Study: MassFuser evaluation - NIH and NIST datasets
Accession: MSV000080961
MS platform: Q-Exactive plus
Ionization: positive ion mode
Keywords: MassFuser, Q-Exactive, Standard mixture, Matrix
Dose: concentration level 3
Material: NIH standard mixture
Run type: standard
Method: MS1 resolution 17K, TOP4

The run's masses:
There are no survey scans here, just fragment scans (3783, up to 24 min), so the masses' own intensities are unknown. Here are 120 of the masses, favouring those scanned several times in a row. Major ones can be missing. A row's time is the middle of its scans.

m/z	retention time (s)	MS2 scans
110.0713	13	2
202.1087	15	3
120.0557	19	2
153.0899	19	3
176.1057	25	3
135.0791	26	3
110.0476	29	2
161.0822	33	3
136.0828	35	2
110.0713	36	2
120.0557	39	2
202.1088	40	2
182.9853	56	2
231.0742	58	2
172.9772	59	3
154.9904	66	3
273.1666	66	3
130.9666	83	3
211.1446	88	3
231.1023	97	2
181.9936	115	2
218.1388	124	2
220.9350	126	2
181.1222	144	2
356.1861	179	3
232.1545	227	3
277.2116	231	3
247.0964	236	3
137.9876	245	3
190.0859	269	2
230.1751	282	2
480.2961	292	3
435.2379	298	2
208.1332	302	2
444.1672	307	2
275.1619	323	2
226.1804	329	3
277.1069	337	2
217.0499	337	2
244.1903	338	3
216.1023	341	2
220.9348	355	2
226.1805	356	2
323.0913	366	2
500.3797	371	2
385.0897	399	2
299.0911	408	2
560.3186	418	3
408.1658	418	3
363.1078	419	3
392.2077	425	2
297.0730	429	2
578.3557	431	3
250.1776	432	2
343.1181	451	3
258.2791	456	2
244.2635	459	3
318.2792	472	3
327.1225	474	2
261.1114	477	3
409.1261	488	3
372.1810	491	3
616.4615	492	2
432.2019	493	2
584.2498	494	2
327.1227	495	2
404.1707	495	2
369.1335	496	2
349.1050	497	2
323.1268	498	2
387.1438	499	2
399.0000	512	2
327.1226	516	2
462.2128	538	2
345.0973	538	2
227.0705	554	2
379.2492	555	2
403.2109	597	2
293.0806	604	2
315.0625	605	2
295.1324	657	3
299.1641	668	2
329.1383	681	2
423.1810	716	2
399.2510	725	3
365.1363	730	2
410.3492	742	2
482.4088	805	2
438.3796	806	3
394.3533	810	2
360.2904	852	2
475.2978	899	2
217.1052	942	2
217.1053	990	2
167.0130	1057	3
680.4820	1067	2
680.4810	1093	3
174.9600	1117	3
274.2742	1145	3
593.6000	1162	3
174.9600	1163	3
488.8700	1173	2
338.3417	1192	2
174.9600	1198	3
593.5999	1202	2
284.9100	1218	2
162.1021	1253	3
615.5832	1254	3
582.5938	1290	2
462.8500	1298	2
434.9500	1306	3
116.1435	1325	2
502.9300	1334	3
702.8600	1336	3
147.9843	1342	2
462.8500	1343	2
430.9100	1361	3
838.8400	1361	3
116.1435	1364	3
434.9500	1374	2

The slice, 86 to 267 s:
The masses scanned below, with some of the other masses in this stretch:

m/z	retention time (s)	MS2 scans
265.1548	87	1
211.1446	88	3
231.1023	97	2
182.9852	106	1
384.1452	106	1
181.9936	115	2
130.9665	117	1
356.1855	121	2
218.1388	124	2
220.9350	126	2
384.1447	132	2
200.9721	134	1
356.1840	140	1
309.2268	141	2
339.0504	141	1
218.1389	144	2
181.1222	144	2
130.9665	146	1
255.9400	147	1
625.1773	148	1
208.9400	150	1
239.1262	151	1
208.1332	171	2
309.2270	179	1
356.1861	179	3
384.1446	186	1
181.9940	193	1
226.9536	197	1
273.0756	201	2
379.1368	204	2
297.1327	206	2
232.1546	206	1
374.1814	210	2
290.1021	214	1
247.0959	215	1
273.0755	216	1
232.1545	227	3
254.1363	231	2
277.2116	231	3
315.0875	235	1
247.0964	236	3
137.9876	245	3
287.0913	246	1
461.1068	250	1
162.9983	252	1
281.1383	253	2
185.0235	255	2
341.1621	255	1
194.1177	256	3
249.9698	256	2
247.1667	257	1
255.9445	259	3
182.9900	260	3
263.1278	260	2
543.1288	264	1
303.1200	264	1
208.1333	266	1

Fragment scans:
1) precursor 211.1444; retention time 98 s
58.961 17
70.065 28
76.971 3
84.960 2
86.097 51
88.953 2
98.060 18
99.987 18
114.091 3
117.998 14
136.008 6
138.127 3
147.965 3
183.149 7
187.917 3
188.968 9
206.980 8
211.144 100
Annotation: Composition C11H19N2O2+; not identified further. Confidence 1.00.
Annotated peaks: 70.065 C4H8N+; 86.097 C5H12N+; 98.060 C5H8NO+; 114.091 C6H12NO+ (C5H7NO lost); 138.127 C9H16N+ (C2H3NO2 lost); 183.149 C10H19N2O+ (CO lost); 211.144 C11H19N2O2+ (precursor)
Ranked candidates for C11H18N2O2 [M+H]+: 23% Cyclo(proline-leucine), CC(C)CC1NC(=O)C2CCCN2C1=O; 77% something else

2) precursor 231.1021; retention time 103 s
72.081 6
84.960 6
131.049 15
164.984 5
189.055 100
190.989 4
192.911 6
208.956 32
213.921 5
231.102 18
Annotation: Composition C14H15O3+; not identified further. Confidence 0.99.
Annotated peaks: 131.049 C9H7O+; 189.055 C11H9O3+ (C3H6 lost); 231.102 C14H15O3+ (precursor)
Ranked candidates for C14H16O4 [M+H-H2O]+: 7% COc1ccc2ccc(=O)oc2c1CCC(C)O (in silico); 5% COc1ccc2ccc(=O)oc2c1CC(C)(C)O (in silico); 88% something else

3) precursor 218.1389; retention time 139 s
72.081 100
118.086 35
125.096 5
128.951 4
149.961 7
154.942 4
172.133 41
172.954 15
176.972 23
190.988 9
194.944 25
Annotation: Composition C10H20NO4+; not identified further. Confidence 1.00.
Annotated peaks: 72.081 C4H10N+; 118.086 C5H12NO2+; 125.096 C8H13O+ (C2H7NO3 lost); 172.133 C9H18NO2+ (CH2O2 lost)

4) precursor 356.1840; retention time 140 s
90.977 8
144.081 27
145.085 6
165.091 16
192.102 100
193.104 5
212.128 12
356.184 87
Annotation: Composition C21H26NO4+; not identified further. Confidence 1.00.
Annotated peaks: 144.081 C10H10N+; 165.091 C10H13O2+; 192.102 C11H14NO2+; 212.128 C11H18NO3+; 356.184 C21H26NO4+ (precursor)

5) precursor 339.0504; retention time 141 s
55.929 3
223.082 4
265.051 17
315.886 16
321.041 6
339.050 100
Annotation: Composition C18H11O7+; not identified further.

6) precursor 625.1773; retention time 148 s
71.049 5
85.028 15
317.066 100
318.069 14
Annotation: Composition C28H33O16+; not identified further. Confidence 1.00.
Annotated peaks: 71.049 C4H7O+; 85.028 C4H5O2+; 317.066 C16H13O7+

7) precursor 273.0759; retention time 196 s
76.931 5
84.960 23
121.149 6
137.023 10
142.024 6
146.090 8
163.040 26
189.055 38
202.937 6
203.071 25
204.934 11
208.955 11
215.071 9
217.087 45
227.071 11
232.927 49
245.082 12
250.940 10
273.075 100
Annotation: Ion C15H13O5+, likely [M+H]+ of C15H12O5; structure open. Confidence 0.91.
Annotated peaks: 137.023 C7H5O3+; 163.040 C9H7O3+; 189.055 C11H9O3+ (C4H4O2 lost); 203.071 C12H11O3+ (C3H2O2 lost); 215.071 C13H11O3+ (C2H2O2 lost); 217.087 C13H13O3+ (C2O2 lost); 227.071 C14H11O3+ (CH2O2 lost); 245.082 C14H13O4+ (CO lost); 273.075 C15H13O5+ (precursor)
Ranked candidates for C15H12O5 [M+H]+: 7% butein, O=C(C=Cc1ccc(O)c(O)c1)c1ccc(O)cc1O; 6% 7-methoxy-8-(3-methyl-5-oxo-2H-furan-4-yl)chromen-2-one, COc1ccc2ccc(=O)oc2c1C1=C(C)COC1=O; 87% something else

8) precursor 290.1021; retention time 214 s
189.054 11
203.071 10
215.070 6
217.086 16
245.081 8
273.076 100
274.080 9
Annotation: Ion C15H16NO5+, likely [M+NH4]+ of C15H12O5; structure open. Confidence 0.95. Likely class: Coumarins and derivatives.
Annotated peaks: 189.054 C11H9O3+; 203.071 C12H11O3+ (C3H5NO2 lost); 215.070 C13H11O3+ (C2H5NO2 lost); 217.086 C13H13O3+ (C2H3NO2 lost); 245.081 C14H13O4+ (CH3NO lost); 273.076 C15H13O5+ (NH3 lost)
Ranked candidates for C15H12O5 [M+NH4]+: 39% 7-methoxy-8-(3-methyl-5-oxo-2H-furan-4-yl)chromen-2-one, COc1ccc2ccc(=O)oc2c1C1=C(C)COC1=O; 18% 7-methoxy-8-(4-methyl-5-oxo-2H-furan-3-yl)chromen-2-one, COc1ccc2ccc(=O)oc2c1C1=C(C)C(=O)OC1; 4% 7-methoxy-6-(4-methyl-5-oxo-2H-furan-2-yl)chromen-2-one, COc1cc2oc(=O)ccc2cc1C1C=C(C)C(=O)O1; 39% something else

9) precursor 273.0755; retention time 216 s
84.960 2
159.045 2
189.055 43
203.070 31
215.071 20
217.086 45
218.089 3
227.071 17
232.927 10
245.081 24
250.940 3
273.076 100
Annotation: Comes out with scan 8, and the two masses fit one molecule, C15H12O5, as [M+NH4]+ there and [M+H]+ here. [M+H]+, C15H12O5, COc1ccc2ccc(=O)oc2c1C1=C(C)COC1=O, 7-methoxy-8-(3-methyl-5-oxo-2H-furan-4-yl)chromen-2-one [level 2].
Annotated peaks: 159.045 C10H7O2+; 189.055 C11H9O3+ (C4H4O2 lost); 203.070 C12H11O3+ (C3H2O2 lost); 215.071 C13H11O3+ (C2H2O2 lost); 217.086 C13H13O3+ (C2O2 lost); 227.071 C14H11O3+ (CH2O2 lost); 245.081 C14H13O4+ (CO lost); 273.076 C15H13O5+ (precursor)

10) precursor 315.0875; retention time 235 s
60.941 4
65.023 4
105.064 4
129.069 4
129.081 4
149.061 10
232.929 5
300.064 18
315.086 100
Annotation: Ion C17H15O6+, likely [M+H]+ of C17H14O6; structure open. Confidence 0.70.
Annotated peaks: 65.023 CH5O3+; 149.061 C9H9O2+; 300.064 C16H12O6+•; 315.086 C17H15O6+ (precursor)
Ranked candidates for C17H14O6 [M+H]+: 6% Pilloin, COc1cc(O)c2c(=O)cc(-c3ccc(OC)c(O)c3)oc2c1; 5% Ermanin, COc1ccc(-c2oc3cc(O)cc(O)c3c(=O)c2OC)cc1; 3% COc1cc(-c2cc(=O)c3c(O)c(OC)ccc3o2)ccc1O; 86% something else

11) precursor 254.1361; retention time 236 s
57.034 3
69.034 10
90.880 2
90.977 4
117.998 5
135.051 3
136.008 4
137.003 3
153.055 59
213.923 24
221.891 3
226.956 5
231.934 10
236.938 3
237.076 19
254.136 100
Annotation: Ion C11H21NNaO4+, likely [M+Na]+ of C11H21NO4; structure open. Confidence 0.92. Likely class: Carboxylic acids and derivatives. Another ion of the same compound would help confirm this.
Annotated peaks: 57.034 C3H5O+; 69.034 C4H5O+; 153.055 C8H9O3+; 254.136 C11H21NNaO4+ (precursor)

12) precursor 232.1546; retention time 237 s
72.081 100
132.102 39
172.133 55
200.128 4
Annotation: Elutes with scan 11, and together they fit one molecule, C11H21NO4, as [M+Na]+ there and [M+H]+ here. methyl 2-[(2-hydroxy-3-methylbutanoyl)amino]-3-methylbutanoate [IIN-based: Match], C11H21NO4, [M+H]+, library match (level 2). SMILES COC(=O)C(NC(=O)C(O)C(C)C)C(C)C.
Annotated peaks: 72.081 C4H10N+ valine immonium; 132.102 C6H14NO2+ (*NC(C(=O)OC)C(C)C); 172.133 C9H18NO2+ (*C(NC(=O)C(O)C(C)C)C(C)C); 200.128 C10H18NO3+ (CH4O lost)

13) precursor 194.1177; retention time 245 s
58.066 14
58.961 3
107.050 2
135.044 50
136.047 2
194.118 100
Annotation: Tentatively (4-carboxyphenyl)methyl-trimethylazanium, C[N+](C)(C)Cc1ccc(C(=O)O)cc1 (C11H16NO2, [M]+). Confidence 0.57.
Annotated peaks: 58.066 C3H8N+; 107.050 C7H7O+ (C4H9NO lost); 135.044 C8H7O2+ (C3H9N lost); 194.118 C11H16NO2+ (precursor)
Ranked candidates for C11H16NO2 [M]+: 57% (4-carboxyphenyl)methyl-trimethylazanium, C[N+](C)(C)Cc1ccc(C(=O)O)cc1; 6% (3-carboxyphenyl)methyl-trimethylazanium, C[N+](C)(C)Cc1cccc(C(=O)O)c1; 37% something else

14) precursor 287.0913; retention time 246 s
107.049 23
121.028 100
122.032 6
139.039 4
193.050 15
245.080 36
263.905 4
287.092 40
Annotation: Neutral formula C16H14O5 ([M+H]+); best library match licochalcone B, SMILES COc1c(C=CC(=O)c2ccc(O)cc2)ccc(O)c1O.
Annotated peaks: 107.049 C7H7O+; 121.028 C7H5O2+ (*C(=O)c1ccc(O)cc1); 139.039 C7H7O3+ (*c1ccc(O)c(O)c1OC); 193.050 C10H9O4+ (*C(=O)C=Cc1ccc(O)c(O)c1OC); 245.080 C14H13O4+ (C2H2O lost); 287.092 C16H15O5+ (precursor)

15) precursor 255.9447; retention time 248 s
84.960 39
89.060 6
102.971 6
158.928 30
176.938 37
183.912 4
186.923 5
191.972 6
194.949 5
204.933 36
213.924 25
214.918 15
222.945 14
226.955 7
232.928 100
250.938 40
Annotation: Likely inorganic or metal-containing ion. Confidence 0.80.

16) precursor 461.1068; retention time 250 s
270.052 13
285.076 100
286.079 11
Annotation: Ion C22H21O11+, likely [M+H]+ of C22H20O11; structure open. Confidence 0.98.
Annotated peaks: 270.052 C15H10O5+•; 285.076 C16H13O5+

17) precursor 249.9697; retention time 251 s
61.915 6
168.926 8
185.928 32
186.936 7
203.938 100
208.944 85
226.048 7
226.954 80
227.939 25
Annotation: Likely inorganic or metal-containing ion. Confidence 0.80.

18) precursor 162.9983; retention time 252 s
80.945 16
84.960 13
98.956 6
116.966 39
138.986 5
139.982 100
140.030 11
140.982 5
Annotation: Likely inorganic or metal-containing ion. Confidence 0.80.

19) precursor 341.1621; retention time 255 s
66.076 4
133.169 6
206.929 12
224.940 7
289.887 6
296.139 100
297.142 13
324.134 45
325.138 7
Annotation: Tentative formulas, best first: C18H21N4O3+ 0.69. Top candidate: [M+H]+ of C18H20N4O3. Under C18H21N4O3+: peaks explained: 324.134 C18H18N3O3+, 296.139 C17H18N3O2+.

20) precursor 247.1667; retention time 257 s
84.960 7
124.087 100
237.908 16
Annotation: Ion formula probably C12H19N6+. Confidence 0.89.
Annotated peaks: 124.087 C6H10N3+

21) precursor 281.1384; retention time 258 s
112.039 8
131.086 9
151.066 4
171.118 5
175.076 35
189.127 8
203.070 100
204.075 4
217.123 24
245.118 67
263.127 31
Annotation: Ion C15H21O5+, likely [M+H]+ of C15H20O5; structure open. Confidence 0.99. Likely class: Prenol lipids.
Annotated peaks: 131.086 C10H11+; 171.118 C13H15+; 175.076 C11H11O2+; 189.127 C13H17O+ (C2H4O4 lost); 203.070 C12H11O3+; 217.123 C14H17O2+ (CH2O2 + H2O lost); 245.118 C15H17O3+ (2 H2O lost); 263.127 C15H19O4+ (H2O lost)
Ranked candidates for C15H20O5 [M+H]+: 45% Koningic acid, CC(C)C1CCC2(CO2)C2C(=O)OCC(C(=O)O)=CC12; 35% CC(C)C1CCC2=C(C(=O)OC2)C1C=C(CO)C(=O)O; 20% something else

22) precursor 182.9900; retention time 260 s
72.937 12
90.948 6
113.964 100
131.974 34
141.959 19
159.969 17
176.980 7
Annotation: Likely inorganic or metal-containing ion. Confidence 0.80.

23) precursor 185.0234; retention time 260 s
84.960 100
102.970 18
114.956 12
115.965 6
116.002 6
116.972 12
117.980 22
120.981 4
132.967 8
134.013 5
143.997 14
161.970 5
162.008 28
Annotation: Likely inorganic or metal-containing ion. Confidence 0.80.

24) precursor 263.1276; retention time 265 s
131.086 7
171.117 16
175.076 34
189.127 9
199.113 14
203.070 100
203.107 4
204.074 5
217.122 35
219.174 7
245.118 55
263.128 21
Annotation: Composition C15H19O4+; not identified further. Confidence 1.00.
Annotated peaks: 131.086 C10H11+; 171.117 C13H15+ (C2H4O4 lost); 175.076 C11H11O2+ (C4H8O2 lost); 189.127 C13H17O+ (C2H2O3 lost); 199.113 C14H15O+ (CH2O2 + H2O lost); 203.070 C12H11O3+ (C3H8O lost); 203.107 C13H15O2+ (C2H4O2 lost); 217.122 C14H17O2+ (CH2O2 lost); 245.118 C15H17O3+ (H2O lost); 263.128 C15H19O4+ (precursor)

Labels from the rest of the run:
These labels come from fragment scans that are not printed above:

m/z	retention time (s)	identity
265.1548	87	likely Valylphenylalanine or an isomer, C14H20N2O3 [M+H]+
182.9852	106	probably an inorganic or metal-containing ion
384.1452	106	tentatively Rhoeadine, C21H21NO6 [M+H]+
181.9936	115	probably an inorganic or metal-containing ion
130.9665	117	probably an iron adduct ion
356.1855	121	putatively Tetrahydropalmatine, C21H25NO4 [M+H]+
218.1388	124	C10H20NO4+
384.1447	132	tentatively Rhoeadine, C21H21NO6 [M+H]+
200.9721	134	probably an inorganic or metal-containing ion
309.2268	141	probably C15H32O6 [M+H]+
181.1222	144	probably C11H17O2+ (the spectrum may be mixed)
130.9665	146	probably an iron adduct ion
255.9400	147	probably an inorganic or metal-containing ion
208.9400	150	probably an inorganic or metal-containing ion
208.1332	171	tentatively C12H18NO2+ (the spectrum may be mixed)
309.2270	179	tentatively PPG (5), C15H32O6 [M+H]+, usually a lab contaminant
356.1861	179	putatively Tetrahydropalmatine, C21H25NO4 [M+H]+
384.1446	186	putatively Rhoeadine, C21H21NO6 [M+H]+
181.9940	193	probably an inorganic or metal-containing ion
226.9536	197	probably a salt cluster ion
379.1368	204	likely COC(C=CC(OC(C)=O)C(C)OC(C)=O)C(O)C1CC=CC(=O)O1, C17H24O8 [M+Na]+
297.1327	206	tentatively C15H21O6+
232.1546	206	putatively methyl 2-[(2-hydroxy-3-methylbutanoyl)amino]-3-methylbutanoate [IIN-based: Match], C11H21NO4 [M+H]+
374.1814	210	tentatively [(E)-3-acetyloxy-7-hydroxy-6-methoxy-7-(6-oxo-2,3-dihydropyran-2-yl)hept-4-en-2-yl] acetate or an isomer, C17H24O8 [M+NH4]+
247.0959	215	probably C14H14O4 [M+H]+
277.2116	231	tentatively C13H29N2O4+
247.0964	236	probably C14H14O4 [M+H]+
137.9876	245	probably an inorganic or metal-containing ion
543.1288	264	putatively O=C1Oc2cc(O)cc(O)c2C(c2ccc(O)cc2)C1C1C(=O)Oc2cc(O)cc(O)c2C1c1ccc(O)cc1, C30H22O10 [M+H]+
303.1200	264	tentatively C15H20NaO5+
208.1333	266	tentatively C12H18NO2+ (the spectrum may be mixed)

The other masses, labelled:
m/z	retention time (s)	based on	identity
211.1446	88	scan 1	C11H19N2O2+
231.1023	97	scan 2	C14H15O3+
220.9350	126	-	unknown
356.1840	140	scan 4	C21H26NO4+
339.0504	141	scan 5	probably C18H11O7+
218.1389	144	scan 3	C10H20NO4+
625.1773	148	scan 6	C28H33O16+
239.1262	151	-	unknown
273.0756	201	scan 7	probably C15H12O5 [M+H]+
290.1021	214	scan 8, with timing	probably [M+NH4]+ of the molecule that gives 273.0755 (C15H12O5)
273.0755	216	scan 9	putatively 7-methoxy-8-(3-methyl-5-oxo-2H-furan-4-yl)chromen-2-one, C15H12O5 [M+H]+
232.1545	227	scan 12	putatively methyl 2-[(2-hydroxy-3-methylbutanoyl)amino]-3-methylbutanoate [IIN-based: Match], C11H21NO4 [M+H]+
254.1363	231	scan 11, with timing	probably [M+Na]+ of the molecule that gives 232.1545 (C11H21NO4)
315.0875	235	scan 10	probably C17H14O6 [M+H]+
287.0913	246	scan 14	putatively licochalcone B, C16H14O5 [M+H]+
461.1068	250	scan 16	probably C22H20O11 [M+H]+
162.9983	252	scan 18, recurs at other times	probably an inorganic or metal-containing ion (perhaps background, or a peak's tail)
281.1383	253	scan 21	probably C15H20O5 [M+H]+
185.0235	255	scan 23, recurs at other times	probably an inorganic or metal-containing ion (perhaps background, or a peak's tail)
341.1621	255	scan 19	unknown
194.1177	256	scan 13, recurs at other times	tentatively (4-carboxyphenyl)methyl-trimethylazanium, C11H16NO2 [M]+, usually a lab contaminant (perhaps background, or a peak's tail)
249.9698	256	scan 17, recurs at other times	probably an inorganic or metal-containing ion (perhaps background, or a peak's tail)
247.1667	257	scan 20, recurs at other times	tentatively C12H19N6+ (perhaps background, or a peak's tail)
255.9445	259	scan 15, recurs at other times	probably an inorganic or metal-containing ion (perhaps background, or a peak's tail)
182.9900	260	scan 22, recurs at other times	probably an inorganic or metal-containing ion (perhaps background, or a peak's tail)
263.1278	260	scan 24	C15H19O4+

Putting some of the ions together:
- At 216 s, 2 masses probably come from one molecule, putatively 7-methoxy-8-(3-methyl-5-oxo-2H-furan-4-yl)chromen-2-one (C15H12O5): 273.0755 [M+H]+ and 290.1021 [M+NH4]+.
- At 227 s, 2 masses probably come from one molecule, putatively methyl 2-[(2-hydroxy-3-methylbutanoyl)amino]-3-methylbutanoate [IIN-based: Match] (C11H21NO4): 232.1545 [M+H]+ and 254.1363 [M+Na]+.